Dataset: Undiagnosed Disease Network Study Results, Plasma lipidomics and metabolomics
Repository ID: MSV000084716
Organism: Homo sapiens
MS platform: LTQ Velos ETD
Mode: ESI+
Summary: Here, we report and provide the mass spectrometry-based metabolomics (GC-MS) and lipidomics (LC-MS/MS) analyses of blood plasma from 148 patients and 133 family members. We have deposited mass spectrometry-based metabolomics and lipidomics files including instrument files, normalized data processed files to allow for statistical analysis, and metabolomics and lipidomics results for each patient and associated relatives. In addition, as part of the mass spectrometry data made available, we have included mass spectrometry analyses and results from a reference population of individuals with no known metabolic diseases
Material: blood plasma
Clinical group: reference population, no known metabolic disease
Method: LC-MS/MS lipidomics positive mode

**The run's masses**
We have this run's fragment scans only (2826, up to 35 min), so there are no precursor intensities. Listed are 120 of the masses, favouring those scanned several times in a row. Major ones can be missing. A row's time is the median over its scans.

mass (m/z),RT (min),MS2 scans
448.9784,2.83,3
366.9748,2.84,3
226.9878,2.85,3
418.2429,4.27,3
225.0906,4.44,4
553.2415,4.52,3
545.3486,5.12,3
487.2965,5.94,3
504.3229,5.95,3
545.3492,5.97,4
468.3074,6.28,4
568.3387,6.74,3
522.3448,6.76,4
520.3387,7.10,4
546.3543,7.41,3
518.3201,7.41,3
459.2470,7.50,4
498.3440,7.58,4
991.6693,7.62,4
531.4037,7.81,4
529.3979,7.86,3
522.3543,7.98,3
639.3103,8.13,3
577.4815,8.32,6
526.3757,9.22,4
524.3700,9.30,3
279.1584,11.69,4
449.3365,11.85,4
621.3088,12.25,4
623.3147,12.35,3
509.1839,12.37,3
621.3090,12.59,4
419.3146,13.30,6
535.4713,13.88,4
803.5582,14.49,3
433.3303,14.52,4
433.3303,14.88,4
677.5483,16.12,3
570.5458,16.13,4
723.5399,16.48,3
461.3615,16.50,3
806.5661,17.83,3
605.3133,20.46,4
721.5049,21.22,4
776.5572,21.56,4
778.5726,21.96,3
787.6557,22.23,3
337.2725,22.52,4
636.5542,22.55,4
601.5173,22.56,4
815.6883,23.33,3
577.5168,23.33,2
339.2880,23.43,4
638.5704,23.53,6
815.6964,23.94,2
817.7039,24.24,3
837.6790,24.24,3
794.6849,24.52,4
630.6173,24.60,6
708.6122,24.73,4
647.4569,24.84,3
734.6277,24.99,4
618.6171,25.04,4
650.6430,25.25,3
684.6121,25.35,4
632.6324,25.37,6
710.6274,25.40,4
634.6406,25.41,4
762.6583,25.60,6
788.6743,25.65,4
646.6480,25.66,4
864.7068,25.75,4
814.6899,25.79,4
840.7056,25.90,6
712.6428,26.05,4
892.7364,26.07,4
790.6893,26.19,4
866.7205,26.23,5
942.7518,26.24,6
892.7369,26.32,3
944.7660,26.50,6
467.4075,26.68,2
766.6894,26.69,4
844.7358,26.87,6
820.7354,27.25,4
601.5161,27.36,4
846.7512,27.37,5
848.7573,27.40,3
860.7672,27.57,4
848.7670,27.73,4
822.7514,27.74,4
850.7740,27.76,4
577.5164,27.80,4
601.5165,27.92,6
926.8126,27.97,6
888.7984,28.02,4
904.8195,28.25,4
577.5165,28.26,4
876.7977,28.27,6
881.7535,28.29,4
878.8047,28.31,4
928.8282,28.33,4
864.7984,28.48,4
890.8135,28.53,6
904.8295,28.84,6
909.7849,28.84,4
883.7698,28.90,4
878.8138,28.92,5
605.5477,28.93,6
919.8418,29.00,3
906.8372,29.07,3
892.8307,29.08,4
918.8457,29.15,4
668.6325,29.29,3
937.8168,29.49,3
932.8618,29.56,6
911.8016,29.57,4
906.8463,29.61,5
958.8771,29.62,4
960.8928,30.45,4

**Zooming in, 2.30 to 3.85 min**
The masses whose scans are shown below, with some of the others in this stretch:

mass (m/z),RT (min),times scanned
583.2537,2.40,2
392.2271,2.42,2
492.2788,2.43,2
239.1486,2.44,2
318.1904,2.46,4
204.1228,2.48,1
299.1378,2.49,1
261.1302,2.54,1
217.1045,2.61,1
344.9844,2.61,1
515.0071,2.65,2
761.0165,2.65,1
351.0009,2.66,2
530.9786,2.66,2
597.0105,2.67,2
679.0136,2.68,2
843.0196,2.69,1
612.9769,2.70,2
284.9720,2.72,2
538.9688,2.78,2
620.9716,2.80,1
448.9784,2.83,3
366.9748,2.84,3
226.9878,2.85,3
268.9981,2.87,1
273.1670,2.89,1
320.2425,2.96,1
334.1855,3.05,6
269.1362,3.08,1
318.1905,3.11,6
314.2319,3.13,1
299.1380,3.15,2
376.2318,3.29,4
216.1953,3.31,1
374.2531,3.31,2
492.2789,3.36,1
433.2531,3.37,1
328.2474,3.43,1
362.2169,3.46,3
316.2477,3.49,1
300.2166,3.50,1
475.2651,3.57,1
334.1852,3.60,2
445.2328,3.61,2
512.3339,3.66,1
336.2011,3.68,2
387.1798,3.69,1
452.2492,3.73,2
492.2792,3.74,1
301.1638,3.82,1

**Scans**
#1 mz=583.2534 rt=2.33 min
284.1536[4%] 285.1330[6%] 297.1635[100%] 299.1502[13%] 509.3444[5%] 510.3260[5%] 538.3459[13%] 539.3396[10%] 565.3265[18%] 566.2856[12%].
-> Ion formula C33H35N4O6+; adduct and structure open.
Peak formulas, by exact mass: 297.1635 = C23H21+; 299.1502 = C16H19N4O2+

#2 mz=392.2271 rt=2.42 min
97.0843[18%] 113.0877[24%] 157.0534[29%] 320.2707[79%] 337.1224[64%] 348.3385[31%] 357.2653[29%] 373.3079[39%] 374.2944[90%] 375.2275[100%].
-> Best ion formula, uncertain: C18H34NO8+. This scan alone may not settle the call. Some main peaks are unassigned, so the spectrum may be mixed.

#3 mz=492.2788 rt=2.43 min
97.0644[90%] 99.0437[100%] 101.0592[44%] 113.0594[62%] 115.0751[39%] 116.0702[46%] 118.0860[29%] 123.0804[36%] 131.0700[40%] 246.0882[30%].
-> Ion formula C23H42NO10+; adduct and structure open.
Peak formulas, by exact mass: 97.0644 = C6H9O+; 99.0437 = C5H7O2+; 101.0592 = C5H9O2+; 113.0594 = C6H9O2+; 115.0751 = C6H11O2+; 123.0804 = C8H11O+; 131.0700 = C6H11O3+; 246.0882 = C14H14O4+•

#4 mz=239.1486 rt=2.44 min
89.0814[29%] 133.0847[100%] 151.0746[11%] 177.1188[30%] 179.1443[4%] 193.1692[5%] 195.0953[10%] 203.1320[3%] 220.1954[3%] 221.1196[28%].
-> [M+H]+ of C10H22O6, probably pentaethylene glycol, OCCOCCOCCOCCOCCO. This scan alone may not settle the call.
Chance of each structure for C10H22O6 [M+H]+: pentaethylene glycol, OCCOCCOCCOCCOCCO (0.83); something else (0.17)
Peak formulas, by exact mass: 133.0847 = C6H13O3+ (piece *CCOCCOCCO); 151.0746 = C9H11O2+

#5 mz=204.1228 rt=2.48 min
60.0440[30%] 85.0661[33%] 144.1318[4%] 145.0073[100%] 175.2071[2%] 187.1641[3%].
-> Best ion formula, uncertain: C9H18NO4+. Some main peaks are unassigned, so the spectrum may be mixed.

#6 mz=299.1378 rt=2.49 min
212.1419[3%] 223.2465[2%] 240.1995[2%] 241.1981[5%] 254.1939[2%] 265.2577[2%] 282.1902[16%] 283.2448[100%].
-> Best ion formula, uncertain: C17H19N2O3+. This scan alone may not settle the call. Some main peaks are unassigned, so the spectrum may be mixed.

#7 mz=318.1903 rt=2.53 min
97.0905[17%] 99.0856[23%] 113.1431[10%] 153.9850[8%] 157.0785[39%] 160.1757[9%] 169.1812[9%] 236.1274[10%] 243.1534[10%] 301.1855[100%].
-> Best ion formula, uncertain: C15H28NO6+. This scan alone may not settle the call.

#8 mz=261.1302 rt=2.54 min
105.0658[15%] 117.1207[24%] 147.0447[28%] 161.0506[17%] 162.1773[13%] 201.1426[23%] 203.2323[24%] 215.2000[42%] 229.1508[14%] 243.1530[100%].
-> Best ion formula, uncertain: C10H22NaO6+. Another ion of the same compound would help confirm this.

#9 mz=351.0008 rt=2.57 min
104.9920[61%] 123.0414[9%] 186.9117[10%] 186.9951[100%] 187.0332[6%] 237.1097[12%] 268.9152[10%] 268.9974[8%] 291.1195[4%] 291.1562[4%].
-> Reads as salt cluster ion (C8H12O8Na5+). This scan alone may not settle the call.

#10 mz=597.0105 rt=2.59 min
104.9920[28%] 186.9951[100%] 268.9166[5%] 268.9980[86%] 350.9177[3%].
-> Reads as salt cluster ion (C14H21O14Na8+).

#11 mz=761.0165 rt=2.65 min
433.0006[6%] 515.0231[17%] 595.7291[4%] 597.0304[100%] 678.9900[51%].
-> Reads as salt cluster ion (C18H27O18Na10+). This scan alone may not settle the call.

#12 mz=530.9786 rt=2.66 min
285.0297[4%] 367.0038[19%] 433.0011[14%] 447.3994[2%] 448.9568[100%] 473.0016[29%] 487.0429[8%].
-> Likely inorganic or metal-containing ion. This scan alone may not settle the call.

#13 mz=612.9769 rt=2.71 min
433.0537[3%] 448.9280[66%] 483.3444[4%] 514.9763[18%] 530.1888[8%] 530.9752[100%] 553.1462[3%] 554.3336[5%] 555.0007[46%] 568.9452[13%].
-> Likely inorganic or metal-containing ion. This scan alone may not settle the call.

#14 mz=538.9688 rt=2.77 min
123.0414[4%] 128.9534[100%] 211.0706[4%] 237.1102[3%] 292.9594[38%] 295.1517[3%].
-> Likely inorganic or metal-containing ion.

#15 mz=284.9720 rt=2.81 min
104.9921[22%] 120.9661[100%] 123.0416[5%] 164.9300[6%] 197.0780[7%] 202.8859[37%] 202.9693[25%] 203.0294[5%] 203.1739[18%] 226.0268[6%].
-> Likely inorganic or metal-containing ion.

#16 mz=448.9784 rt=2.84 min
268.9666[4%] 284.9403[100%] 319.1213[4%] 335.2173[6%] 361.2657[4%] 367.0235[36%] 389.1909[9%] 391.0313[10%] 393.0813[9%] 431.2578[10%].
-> Likely inorganic or metal-containing ion. This scan alone may not settle the call.

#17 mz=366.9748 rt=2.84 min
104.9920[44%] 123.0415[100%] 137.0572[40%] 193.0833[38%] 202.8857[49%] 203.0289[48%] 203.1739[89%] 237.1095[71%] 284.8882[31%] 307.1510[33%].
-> Reads as salt cluster ion (C6H12O10PNa4+). This scan alone may not settle the call.

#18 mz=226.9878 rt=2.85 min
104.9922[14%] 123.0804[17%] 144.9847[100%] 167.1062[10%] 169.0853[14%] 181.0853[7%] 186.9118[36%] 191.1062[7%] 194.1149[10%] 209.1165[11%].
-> Likely inorganic or metal-containing ion. This scan alone may not settle the call.

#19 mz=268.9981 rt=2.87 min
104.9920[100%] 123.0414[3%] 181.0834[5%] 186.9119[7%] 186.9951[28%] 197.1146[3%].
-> Best ion formula, uncertain: C10H7Cl2N4O+. This scan alone may not settle the call.

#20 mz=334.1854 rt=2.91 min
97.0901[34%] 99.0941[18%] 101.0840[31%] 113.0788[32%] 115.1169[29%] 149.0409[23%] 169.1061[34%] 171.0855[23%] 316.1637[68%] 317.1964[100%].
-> Ion formula C15H28NO7+; adduct and structure open. This scan alone may not settle the call. Some main peaks are unassigned, so the spectrum may be mixed.

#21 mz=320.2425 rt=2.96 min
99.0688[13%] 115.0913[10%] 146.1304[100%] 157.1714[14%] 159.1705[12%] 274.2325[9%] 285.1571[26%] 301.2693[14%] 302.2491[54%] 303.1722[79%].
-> Best ion formula, uncertain: C16H34NO5+. Some main peaks are unassigned, so the spectrum may be mixed.

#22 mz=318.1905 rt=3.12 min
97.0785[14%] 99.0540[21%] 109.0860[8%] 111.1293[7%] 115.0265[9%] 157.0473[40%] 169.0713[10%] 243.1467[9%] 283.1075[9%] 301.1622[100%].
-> Best ion formula, uncertain: C15H28NO6+. This scan alone may not settle the call.

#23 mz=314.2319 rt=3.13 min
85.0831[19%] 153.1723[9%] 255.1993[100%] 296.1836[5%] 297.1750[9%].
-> Best ion formula, uncertain: C17H32NO4+. This scan alone may not settle the call. Some main peaks are unassigned, so the spectrum may be mixed.

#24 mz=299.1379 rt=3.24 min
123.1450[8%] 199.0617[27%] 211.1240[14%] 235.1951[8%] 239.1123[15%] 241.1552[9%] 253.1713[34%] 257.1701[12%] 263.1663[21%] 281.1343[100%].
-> Best ion formula, uncertain: C17H19N2O3+. Some main peaks are unassigned, so the spectrum may be mixed.

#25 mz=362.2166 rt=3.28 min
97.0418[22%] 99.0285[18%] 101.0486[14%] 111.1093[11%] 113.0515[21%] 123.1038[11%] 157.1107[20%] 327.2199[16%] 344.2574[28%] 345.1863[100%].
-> Ion formula C17H32NO7+; adduct and structure open. This scan alone may not settle the call.

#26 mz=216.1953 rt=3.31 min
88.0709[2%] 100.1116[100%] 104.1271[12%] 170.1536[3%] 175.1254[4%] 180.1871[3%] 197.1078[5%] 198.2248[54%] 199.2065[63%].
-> Ion formula C12H26NO2+; adduct and structure open. This scan alone may not settle the call. Some main peaks are unassigned, so the spectrum may be mixed.

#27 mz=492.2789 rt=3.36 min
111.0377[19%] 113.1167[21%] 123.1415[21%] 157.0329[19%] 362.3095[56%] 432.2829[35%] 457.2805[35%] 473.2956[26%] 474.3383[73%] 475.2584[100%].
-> Ion formula C23H42NO10+; adduct and structure open. This scan alone may not settle the call.

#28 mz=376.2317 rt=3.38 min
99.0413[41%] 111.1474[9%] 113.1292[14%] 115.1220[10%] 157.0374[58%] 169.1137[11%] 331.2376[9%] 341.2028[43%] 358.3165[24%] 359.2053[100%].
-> Ion formula C18H34NO7+; adduct and structure open. This scan alone may not settle the call.
Peak formulas, by exact mass: 157.0374 = C6H7NO4+•; 359.2053 = C18H31O7+ (loss of NH3)

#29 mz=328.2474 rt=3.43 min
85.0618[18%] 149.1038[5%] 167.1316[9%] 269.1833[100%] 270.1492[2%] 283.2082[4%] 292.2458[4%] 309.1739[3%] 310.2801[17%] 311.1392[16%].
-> Ion formula C18H34NO4+; adduct and structure open. This scan alone may not settle the call. Some main peaks are unassigned, so the spectrum may be mixed.

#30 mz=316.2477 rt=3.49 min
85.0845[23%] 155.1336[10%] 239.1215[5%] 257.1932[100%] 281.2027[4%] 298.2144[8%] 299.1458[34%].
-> Best ion formula, uncertain: C17H34NO4+. This scan alone may not settle the call. Some main peaks are unassigned, so the spectrum may be mixed.

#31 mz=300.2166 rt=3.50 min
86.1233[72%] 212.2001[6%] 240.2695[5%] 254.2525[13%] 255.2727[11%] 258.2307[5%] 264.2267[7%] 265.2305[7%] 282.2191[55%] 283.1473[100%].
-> Best ion formula, uncertain: C16H30NO4+. This scan alone may not settle the call. Some main peaks are unassigned, so the spectrum may be mixed.

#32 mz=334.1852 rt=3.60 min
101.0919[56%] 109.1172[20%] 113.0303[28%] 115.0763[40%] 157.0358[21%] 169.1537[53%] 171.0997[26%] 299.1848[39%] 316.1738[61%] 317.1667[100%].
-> Ion formula C15H28NO7+; adduct and structure open. This scan alone may not settle the call. Some main peaks are unassigned, so the spectrum may be mixed.

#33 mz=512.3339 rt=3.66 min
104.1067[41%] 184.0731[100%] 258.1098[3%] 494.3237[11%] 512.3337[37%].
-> Tentatively the lipid LPC 16:0;O (C24H50NO8P, [M+H]+).
Peak formulas, by exact mass: 104.1067 = C5H14NO+; 184.0731 = C5H15NO4P+; 494.3237 = C24H49NO7P+ (loss of H2O); 512.3337 = C24H51NO8P+ (precursor)

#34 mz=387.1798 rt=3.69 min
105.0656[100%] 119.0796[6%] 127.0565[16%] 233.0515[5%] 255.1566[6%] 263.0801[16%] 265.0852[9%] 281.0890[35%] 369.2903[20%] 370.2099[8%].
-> Best ion formula, uncertain: C22H27O6+. Some main peaks are unassigned, so the spectrum may be mixed.

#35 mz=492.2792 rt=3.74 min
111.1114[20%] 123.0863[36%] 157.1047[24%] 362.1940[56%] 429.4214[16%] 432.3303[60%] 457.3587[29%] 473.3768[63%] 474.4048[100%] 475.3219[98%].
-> Ion formula C23H42NO10+; adduct and structure open. This scan alone may not settle the call. Some main peaks are unassigned, so the spectrum may be mixed.

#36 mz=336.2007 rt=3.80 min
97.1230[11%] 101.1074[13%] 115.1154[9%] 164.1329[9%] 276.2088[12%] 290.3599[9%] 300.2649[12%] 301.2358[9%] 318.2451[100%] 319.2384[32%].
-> Best ion formula, uncertain: C15H30NO7+. Another ion of the same compound would help confirm this. Some main peaks are unassigned, so the spectrum may be mixed.

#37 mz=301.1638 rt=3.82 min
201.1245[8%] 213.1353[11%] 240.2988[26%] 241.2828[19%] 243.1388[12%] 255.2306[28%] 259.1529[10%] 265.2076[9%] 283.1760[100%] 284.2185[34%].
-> Ion formula C15H25O6+; adduct and structure open. Another ion of the same compound would help confirm this. Some main peaks are unassigned, so the spectrum may be mixed.

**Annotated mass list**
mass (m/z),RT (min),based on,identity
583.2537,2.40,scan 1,C33H35N4O6+
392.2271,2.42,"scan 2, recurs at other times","tentatively C18H34NO8+ (the spectrum may be mixed) (perhaps background, or a peak's tail)"
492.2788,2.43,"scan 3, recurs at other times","C23H42NO10+ (perhaps background, or a peak's tail)"
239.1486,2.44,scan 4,"likely pentaethylene glycol, C10H22O6 [M+H]+, usually a lab contaminant"
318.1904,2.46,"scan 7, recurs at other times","tentatively C15H28NO6+ (perhaps background, or a peak's tail)"
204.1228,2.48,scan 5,tentatively C9H18NO4+ (the spectrum may be mixed)
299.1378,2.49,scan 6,tentatively C17H19N2O3+ (the spectrum may be mixed)
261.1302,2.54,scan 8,tentatively C10H22NaO6+
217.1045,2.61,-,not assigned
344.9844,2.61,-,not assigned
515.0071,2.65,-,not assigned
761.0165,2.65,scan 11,probably a salt cluster ion
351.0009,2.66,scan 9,probably a salt cluster ion
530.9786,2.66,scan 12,probably an inorganic or metal-containing ion
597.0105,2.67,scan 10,probably a salt cluster ion
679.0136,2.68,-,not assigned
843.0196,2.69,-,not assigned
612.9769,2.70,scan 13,probably an inorganic or metal-containing ion
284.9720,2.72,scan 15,probably an inorganic or metal-containing ion
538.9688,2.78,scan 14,probably an inorganic or metal-containing ion
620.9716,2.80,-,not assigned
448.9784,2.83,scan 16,probably an inorganic or metal-containing ion
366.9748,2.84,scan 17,probably a salt cluster ion
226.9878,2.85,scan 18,probably an inorganic or metal-containing ion
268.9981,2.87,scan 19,tentatively C10H7Cl2N4O+
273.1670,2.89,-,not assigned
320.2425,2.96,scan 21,tentatively C16H34NO5+ (the spectrum may be mixed)
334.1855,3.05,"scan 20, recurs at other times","probably C15H28NO7+ (the spectrum may be mixed) (perhaps background, or a peak's tail)"
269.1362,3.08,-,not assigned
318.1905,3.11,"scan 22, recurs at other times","tentatively C15H28NO6+ (perhaps background, or a peak's tail)"
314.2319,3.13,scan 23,tentatively C17H32NO4+ (the spectrum may be mixed)
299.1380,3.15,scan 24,tentatively C17H19N2O3+ (the spectrum may be mixed)
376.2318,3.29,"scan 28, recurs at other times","probably C18H34NO7+ (perhaps background, or a peak's tail)"
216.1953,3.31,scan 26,probably C12H26NO2+ (the spectrum may be mixed)
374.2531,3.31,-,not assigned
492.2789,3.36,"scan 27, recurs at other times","probably C23H42NO10+ (perhaps background, or a peak's tail)"
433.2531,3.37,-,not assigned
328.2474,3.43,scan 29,probably C18H34NO4+ (the spectrum may be mixed)
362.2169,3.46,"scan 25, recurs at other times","probably C17H32NO7+ (perhaps background, or a peak's tail)"
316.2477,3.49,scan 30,tentatively C17H34NO4+ (the spectrum may be mixed)
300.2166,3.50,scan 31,tentatively C16H30NO4+ (the spectrum may be mixed)
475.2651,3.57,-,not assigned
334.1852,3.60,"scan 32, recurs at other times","probably C15H28NO7+ (the spectrum may be mixed) (perhaps background, or a peak's tail)"
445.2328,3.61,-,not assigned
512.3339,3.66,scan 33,"tentatively LPC 16:0;O, C24H50NO8P [M+H]+"
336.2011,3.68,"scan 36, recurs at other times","tentatively C15H30NO7+ (the spectrum may be mixed) (perhaps background, or a peak's tail)"
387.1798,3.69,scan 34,tentatively C22H27O6+ (the spectrum may be mixed)
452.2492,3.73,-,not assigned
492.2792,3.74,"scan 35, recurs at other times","probably C23H42NO10+ (the spectrum may be mixed) (perhaps background, or a peak's tail)"
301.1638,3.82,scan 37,probably C15H25O6+ (the spectrum may be mixed)